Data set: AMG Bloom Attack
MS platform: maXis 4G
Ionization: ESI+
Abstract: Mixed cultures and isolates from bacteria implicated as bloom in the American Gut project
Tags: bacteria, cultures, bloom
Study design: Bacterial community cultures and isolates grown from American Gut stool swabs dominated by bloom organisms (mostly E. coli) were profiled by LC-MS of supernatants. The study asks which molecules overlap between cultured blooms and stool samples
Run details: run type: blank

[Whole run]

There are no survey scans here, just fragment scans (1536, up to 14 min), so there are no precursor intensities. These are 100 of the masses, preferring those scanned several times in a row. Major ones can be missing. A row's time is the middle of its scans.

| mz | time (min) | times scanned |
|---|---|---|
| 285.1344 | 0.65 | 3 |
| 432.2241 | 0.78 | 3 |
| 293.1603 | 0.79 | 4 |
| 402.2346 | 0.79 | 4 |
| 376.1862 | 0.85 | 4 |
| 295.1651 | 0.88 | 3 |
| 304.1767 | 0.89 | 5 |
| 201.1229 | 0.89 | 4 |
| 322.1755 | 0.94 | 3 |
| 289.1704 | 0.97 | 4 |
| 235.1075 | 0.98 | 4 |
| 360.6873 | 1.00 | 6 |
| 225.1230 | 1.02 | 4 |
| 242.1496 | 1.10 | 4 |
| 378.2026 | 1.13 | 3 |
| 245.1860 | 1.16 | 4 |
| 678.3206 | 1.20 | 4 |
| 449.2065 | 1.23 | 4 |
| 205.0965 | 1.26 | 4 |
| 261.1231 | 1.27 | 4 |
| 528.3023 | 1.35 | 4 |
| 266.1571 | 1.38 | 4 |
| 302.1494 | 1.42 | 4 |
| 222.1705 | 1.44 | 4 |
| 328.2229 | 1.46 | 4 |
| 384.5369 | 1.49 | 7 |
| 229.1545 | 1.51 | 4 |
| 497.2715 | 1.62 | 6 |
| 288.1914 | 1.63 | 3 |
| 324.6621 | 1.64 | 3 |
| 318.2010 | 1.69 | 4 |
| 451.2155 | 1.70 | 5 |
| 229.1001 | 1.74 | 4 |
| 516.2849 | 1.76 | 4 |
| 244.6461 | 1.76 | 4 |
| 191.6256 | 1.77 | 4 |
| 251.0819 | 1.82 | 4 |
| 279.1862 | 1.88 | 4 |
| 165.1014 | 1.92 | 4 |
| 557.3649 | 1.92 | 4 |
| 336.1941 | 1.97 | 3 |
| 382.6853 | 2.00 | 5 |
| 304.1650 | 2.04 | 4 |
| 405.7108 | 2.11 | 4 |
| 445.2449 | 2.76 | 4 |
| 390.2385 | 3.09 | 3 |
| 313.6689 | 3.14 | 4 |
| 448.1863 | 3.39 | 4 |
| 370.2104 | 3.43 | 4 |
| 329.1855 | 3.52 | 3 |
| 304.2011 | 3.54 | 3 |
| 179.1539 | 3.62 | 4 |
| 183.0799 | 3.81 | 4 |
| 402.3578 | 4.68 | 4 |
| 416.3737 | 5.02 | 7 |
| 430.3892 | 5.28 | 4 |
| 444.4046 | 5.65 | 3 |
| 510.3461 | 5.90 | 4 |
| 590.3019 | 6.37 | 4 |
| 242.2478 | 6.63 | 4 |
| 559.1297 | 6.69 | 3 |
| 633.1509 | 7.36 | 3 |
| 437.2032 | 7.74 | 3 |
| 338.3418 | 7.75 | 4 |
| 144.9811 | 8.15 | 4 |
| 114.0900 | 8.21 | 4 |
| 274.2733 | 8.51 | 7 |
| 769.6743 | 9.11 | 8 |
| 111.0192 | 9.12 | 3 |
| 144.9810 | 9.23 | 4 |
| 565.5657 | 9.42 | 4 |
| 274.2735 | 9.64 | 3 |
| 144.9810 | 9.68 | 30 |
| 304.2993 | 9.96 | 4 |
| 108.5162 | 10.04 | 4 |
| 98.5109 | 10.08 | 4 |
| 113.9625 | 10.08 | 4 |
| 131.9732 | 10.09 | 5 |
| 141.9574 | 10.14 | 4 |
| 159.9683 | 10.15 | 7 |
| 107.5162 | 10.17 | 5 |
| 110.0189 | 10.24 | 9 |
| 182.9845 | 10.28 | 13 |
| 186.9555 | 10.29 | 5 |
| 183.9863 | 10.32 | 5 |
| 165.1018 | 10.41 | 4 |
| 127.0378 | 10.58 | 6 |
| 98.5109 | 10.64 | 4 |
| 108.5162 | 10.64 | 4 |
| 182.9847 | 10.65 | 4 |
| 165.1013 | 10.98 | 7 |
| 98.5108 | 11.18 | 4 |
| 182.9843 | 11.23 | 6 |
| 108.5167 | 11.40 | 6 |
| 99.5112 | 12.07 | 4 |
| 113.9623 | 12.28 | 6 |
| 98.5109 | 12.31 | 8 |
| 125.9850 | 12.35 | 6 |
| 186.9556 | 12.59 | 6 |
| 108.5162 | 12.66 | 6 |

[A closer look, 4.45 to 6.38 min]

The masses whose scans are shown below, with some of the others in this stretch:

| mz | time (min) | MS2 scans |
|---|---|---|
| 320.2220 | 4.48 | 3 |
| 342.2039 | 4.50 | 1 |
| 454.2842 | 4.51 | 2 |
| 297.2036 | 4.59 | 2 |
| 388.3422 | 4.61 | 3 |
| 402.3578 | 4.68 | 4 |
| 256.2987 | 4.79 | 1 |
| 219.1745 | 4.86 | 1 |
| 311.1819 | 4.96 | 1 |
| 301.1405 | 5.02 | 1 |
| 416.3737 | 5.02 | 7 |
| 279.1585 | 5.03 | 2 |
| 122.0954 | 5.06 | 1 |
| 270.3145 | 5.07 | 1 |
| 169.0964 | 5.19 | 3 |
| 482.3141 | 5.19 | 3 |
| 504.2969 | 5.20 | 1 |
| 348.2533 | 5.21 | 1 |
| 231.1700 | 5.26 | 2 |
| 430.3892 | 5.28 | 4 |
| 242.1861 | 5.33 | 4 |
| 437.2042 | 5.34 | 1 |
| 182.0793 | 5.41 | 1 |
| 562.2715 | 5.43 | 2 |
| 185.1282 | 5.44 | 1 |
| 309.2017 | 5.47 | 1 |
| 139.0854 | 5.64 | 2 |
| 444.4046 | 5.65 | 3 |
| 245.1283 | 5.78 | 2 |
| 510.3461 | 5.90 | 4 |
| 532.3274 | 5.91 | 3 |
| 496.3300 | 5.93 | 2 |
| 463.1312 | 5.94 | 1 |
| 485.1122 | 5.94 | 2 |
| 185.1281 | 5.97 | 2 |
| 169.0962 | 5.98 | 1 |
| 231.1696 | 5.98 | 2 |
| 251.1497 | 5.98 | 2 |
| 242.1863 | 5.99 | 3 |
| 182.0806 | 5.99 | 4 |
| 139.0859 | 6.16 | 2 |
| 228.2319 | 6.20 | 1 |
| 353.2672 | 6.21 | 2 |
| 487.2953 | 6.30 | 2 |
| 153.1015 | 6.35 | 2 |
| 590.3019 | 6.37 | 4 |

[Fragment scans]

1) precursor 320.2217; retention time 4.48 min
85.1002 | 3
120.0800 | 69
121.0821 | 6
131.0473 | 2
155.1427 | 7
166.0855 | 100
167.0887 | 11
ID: Phe-C10:0, C19H29NO3, [M+H]+, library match (level 2). SMILES CCCCCCCCCC(=O)NC(Cc1ccccc1)C(=O)O.
Peaks: 85.1002 = C6H13+; 120.0800 = C8H10N+ phenylalanine immonium; 131.0473 = C9H7O+; 155.1427 = C10H19O+ (*C(=O)CCCCCCCCC); 166.0855 = C9H12NO2+ (*NC(Cc1ccccc1)C(=O)O)

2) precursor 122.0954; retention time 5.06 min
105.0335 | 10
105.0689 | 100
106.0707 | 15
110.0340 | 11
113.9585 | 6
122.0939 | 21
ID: The ion is C8H12N+. (p = 0.91).
Peaks: 105.0689 = C8H9+ (loss of NH3)

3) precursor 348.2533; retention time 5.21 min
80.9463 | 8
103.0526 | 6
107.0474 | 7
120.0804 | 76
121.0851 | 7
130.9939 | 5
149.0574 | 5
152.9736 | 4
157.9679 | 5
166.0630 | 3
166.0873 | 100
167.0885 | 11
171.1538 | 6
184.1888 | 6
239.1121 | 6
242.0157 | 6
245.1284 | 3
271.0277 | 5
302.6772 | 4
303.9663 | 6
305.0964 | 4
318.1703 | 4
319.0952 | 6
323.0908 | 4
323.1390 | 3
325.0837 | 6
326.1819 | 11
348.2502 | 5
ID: The ion is C21H34NO3+. A better scan would help confirm this.

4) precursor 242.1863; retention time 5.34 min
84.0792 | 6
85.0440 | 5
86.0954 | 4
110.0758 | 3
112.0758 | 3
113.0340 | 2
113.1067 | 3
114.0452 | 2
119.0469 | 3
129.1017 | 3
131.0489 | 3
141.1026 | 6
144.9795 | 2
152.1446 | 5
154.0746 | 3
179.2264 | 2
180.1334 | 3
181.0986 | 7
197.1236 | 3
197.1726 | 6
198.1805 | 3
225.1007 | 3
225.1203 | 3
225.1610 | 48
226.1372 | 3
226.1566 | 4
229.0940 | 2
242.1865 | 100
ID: By mass alone: 129.1017 C6H13N2O+, 113.1067 C6H13N2+, 86.0954 C5H12N+, 84.0792 C5H10N+.

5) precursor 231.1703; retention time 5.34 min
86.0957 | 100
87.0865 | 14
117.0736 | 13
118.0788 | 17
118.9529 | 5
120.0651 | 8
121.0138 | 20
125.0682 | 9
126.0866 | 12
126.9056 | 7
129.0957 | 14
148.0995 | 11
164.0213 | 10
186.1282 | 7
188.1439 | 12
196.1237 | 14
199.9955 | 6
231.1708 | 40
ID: The ion is C11H23N2O3+. A better scan would help confirm this.

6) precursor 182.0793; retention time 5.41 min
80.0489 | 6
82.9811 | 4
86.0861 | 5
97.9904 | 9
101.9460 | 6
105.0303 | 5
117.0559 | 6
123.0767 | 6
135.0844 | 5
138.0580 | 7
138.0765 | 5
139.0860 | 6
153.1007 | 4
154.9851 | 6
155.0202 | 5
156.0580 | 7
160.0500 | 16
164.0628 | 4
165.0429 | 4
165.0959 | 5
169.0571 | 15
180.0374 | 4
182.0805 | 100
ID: By mass alone: 80.0489 C5H6N+.

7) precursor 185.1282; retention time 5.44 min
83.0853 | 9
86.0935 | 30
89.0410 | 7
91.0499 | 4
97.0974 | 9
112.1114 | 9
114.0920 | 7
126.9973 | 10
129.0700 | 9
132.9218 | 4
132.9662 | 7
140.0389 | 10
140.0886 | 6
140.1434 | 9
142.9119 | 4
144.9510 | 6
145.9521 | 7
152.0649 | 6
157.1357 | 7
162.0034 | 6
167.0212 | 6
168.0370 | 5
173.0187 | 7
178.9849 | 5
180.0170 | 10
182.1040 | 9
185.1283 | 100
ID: Tentative composition C9H17N2O2+.

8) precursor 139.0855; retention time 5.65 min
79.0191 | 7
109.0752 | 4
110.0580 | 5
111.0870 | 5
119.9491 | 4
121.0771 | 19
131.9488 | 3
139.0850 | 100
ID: The ion is C7H11N2O+. A better scan would help confirm this.

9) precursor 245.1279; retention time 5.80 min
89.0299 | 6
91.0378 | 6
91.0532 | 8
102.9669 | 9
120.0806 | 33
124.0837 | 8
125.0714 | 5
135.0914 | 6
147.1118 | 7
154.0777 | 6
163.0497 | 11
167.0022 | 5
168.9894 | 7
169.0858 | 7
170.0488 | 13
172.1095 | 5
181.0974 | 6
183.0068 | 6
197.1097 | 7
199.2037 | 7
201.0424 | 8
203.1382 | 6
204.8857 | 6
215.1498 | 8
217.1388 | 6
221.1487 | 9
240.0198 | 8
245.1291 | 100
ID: By mass alone: 120.0806 C8H10N+, 91.0532 C7H7+. Possible markers: 120.0806 (phenylalanine immonium), 91.0532 (benzyl or tropylium).

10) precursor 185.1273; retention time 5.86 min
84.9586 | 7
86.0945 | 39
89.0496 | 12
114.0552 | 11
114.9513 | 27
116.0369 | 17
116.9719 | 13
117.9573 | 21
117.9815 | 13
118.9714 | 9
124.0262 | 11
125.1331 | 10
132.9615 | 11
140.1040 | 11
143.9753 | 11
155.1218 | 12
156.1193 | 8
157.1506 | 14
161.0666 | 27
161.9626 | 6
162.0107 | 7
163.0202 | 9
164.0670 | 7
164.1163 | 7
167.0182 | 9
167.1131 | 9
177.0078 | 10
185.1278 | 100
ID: Losses from the precursor: CH3NO to 140.1040.

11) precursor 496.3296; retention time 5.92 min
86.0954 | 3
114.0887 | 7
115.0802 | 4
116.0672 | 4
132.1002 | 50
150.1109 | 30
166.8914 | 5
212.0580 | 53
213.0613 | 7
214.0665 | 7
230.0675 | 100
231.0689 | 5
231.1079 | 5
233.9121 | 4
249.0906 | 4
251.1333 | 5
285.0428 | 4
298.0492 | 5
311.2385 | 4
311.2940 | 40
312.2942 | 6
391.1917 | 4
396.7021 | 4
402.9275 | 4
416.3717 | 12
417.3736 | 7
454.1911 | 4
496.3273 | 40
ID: Ion C24H50NO7S+, likely [M+H]+ of C24H49NO7S; structure open. (p = 0.89).
Peaks: 132.1002 = C6H14NO2+; 150.1109 = C6H16NO3+; 212.0580 = C6H14NO5S+; 214.0665 = C13H12NS+; 230.0675 = C6H16NO6S+; 416.3717 = C24H50NO4+ (loss of SO3); 496.3273 = precursor
Structure candidates for C24H49NO7S [M+H]+, most likely first: 21% CCCCCCCCCCCCCCCCCC(=O)OCCN(CCO)CCOS(=O)(=O)O (in silico); 79% other

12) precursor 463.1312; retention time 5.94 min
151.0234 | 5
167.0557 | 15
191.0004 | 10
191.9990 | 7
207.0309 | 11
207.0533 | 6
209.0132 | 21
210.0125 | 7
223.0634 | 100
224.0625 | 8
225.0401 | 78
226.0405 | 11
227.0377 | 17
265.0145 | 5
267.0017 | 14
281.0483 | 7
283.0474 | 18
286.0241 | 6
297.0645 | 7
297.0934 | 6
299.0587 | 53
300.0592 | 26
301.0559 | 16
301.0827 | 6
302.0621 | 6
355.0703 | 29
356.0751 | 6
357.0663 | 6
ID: Likely siloxane background ion. (p = 0.69)

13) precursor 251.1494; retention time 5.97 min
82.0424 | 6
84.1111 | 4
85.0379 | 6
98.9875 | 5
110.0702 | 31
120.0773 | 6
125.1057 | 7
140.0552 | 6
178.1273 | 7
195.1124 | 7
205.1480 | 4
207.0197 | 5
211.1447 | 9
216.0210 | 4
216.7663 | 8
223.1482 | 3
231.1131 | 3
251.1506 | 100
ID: By mass alone: 125.1057 C7H13N2+, 110.0702 C5H8N3+. Possible markers: 110.0702 (histidine immonium).

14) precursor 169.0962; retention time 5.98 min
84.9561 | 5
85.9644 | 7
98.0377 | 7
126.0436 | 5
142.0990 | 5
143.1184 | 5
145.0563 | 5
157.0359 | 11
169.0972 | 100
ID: Tentative composition C8H13N2O2+. A better scan would help confirm this.

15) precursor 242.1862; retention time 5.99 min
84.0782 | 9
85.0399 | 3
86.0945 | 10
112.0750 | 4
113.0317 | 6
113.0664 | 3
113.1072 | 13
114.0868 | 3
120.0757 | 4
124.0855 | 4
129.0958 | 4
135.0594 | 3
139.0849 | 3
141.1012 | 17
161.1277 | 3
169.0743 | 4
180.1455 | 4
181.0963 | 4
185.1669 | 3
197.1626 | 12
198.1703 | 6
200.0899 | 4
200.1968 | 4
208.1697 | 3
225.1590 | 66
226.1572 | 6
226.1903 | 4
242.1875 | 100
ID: Tentative formulas, best first: C12H24N3O2+ 0.97. Top candidate: [M+H]+ of C12H23N3O2. If C12H24N3O2+: peaks explained: 225.1590 C12H21N2O2+, 197.1626 C11H21N2O+, 161.1277 C7H17N2O2+, 141.1012 C7H13N2O+, 139.0849 C7H11N2O+, 124.0855 C6H10N3+, 120.0757 C3H10N3O2+, 113.1072 C6H13N2+, 112.0750 C6H10NO+, 85.0399 C3H5N2O+. Losses from the precursor: NH3 to 225.1590, CH3NO to 197.1626.

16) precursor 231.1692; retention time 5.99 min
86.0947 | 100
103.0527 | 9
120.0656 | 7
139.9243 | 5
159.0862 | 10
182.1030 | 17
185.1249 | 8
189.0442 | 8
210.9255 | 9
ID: [M+H]+ of C11H22N2O3; a weak lead is H-Ile-Val-OH, CCC(C)C(N)C(=O)NC(C(=O)O)C(C)C or something close to it. (p = 0.53). Class: Carboxylic acids and derivatives. A better scan would help confirm this.
Peaks: 86.0947 = C5H12N+; 103.0527 = C8H7+
Structure candidates for C11H22N2O3 [M+H]+, most likely first: 47% H-Ile-Val-OH, CCC(C)C(N)C(=O)NC(C(=O)O)C(C)C; 6% Leucylvaline, CC(C)CC(N)C(=O)NC(C(=O)O)C(C)C; 47% other

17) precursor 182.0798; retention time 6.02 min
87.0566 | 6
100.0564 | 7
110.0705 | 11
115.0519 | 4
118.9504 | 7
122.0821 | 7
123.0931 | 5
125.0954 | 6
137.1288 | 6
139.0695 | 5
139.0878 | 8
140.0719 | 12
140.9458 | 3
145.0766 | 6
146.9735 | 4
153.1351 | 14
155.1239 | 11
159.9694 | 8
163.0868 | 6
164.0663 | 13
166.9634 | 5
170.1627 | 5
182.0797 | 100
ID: The ion is C9H12NO3+. A better scan would help confirm this.

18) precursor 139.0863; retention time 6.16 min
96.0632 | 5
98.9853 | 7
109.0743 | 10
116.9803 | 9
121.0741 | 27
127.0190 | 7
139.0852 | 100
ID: Ion C7H11N2O+, likely [M+H]+ of C7H10N2O; structure open. (p = 0.74).
Peaks: 109.0743 = C6H9N2+ (loss of CH2O); 121.0741 = C7H9N2+ (loss of H2O); 139.0852 = precursor
Structure candidates for C7H10N2O [M+H]+, most likely first: 13% (5,6-dimethylpyrimidin-4-yl)methanol, Cc1ncnc(CO)c1C; 5% 2-(5-methylpyrimidin-2-yl)ethanol, Cc1cnc(CCO)nc1; 4% (5,6-dimethylpyrazin-2-yl)methanol, Cc1ncc(CO)nc1C; 78% other

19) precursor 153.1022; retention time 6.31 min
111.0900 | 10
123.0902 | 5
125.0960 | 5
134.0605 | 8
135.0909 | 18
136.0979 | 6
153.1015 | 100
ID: Ion C8H13N2O+, likely [M+H]+ of C8H12N2O; structure open. (p = 0.85).
Peaks: 111.0900 = C6H11N2+ (loss of C2H2O); 123.0902 = C7H11N2+ (loss of CH2O); 135.0909 = C8H11N2+ (loss of H2O); 136.0979 = C8H12N2+•; 153.1015 = precursor
Structure candidates for C8H12N2O [M+H]+, most likely first: 9% 1-(6-amino-3-methyl-2,3-dihydropyridin-5-yl)ethanone, CC(=O)C1=CC(C)CN=C1N; 5% CCc1nc(CO)cnc1C (in silico); 86% other

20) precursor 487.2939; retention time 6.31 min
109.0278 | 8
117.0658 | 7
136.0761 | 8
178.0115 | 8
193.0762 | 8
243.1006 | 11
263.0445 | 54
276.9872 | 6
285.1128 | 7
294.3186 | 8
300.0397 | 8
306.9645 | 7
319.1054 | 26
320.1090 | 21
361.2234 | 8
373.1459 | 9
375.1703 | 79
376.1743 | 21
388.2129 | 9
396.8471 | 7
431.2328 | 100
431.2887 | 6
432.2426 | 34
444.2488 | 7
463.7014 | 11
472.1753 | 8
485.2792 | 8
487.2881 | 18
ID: [M+H]+ of C29H43O4P; best candidate, uncertain: CC(C)(C)c1cc2c(c(C(C)(C)C)c1)OP(=O)(O)Oc1c(cc(C(C)(C)C)cc1C(C)(C)C)C2. (p = 0.51). Class: Organic phosphoric acids and derivatives.
Peaks: 263.0445 = C13H12O4P+; 319.1054 = C17H20O4P+; 375.1703 = C21H28O4P+; 431.2328 = C25H36O4P+ (loss of C4H8); 487.2881 = precursor
Structure candidates for C29H43O4P [M+H]+, most likely first: 51% CC(C)(C)c1cc2c(c(C(C)(C)C)c1)OP(=O)(O)Oc1c(cc(C(C)(C)C)cc1C(C)(C)C)C2; 3% COP1(=O)Oc2c(cc(C(C)(C)C)cc2C(C)(C)C)-c2cc(C(C)(C)C)cc(C(C)(C)C)c2O1; 3% CC(C)(C)c1cc(C(C)(C)C)c2cc1Cc1cc(c(C(C)(C)C)cc1C(C)(C)C)OP(=O)(O)O2; 43% other

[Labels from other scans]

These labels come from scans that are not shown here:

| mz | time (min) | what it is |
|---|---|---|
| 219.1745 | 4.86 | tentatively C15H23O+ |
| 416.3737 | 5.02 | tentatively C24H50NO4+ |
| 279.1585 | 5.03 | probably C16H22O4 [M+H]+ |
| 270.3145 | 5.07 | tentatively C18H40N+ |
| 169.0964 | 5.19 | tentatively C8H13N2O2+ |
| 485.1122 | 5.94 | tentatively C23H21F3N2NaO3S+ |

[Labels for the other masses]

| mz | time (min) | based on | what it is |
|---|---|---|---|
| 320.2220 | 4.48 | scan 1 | putatively Phe-C10:0, C19H29NO3 [M+H]+ |
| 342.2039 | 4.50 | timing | probably [M+Na]+ of the molecule that gives 320.2220 (putatively Phe-C10:0) |
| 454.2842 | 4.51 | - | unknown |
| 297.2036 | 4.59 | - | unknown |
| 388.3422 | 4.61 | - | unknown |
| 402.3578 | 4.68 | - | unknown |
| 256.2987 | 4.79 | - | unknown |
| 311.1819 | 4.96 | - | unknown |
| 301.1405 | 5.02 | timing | probably [M+Na]+ of the molecule that gives 279.1585 (C16H22O4) |
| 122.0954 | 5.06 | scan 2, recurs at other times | C8H12N+ (perhaps background, or a peak's tail) |
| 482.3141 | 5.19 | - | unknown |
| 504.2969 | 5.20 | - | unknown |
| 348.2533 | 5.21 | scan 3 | probably C21H34NO3+ |
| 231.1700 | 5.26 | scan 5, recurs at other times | probably C11H23N2O3+ (perhaps background, or a peak's tail) |
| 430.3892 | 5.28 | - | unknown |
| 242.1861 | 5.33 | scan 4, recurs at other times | unknown (perhaps background, or a peak's tail) |
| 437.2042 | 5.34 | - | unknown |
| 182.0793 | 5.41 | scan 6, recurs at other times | unknown (perhaps background, or a peak's tail) |
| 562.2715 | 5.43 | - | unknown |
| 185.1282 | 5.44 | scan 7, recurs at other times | tentatively C9H17N2O2+ (perhaps background, or a peak's tail) |
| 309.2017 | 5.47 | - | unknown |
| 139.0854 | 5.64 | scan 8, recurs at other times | probably C7H11N2O+ (perhaps background, or a peak's tail) |
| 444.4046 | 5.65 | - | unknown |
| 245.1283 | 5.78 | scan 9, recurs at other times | unknown (perhaps background, or a peak's tail) |
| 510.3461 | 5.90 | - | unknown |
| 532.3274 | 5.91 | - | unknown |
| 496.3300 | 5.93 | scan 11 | probably C24H49NO7S [M+H]+ |
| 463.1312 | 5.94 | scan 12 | probably a siloxane background ion |
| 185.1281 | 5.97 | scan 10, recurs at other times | unknown (perhaps background, or a peak's tail) |
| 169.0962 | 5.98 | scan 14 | tentatively C8H13N2O2+ |
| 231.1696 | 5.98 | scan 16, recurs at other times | tentatively H-Ile-Val-OH or an isomer, C11H22N2O3 [M+H]+ (perhaps background, or a peak's tail) |
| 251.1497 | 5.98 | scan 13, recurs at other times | unknown (perhaps background, or a peak's tail) |
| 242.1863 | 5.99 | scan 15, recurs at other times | unknown (perhaps background, or a peak's tail) |
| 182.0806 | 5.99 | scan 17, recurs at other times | probably C9H12NO3+ (perhaps background, or a peak's tail) |
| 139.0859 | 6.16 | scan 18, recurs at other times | probably C7H10N2O [M+H]+ (perhaps background, or a peak's tail) |
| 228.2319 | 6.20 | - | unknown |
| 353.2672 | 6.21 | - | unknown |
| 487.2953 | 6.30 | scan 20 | tentatively CC(C)(C)c1cc2c(c(C(C)(C)C)c1)OP(=O)(O)Oc1c(cc(C(C)(C)C)cc1C(C)(C)C)C2, C29H43O4P [M+H]+, usually a lab contaminant |
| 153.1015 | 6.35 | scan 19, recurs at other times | probably C8H12N2O [M+H]+ (perhaps background, or a peak's tail) |
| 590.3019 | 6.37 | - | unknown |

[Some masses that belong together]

- At 4.48 min, 2 masses probably come from one molecule, putatively Phe-C10:0 (C19H29NO3): 320.2220 [M+H]+ and 342.2039 [M+Na]+.
- At 5.03 min, 2 masses probably come from one molecule, C16H22O4: 279.1585 [M+H]+ and 301.1405 [M+Na]+.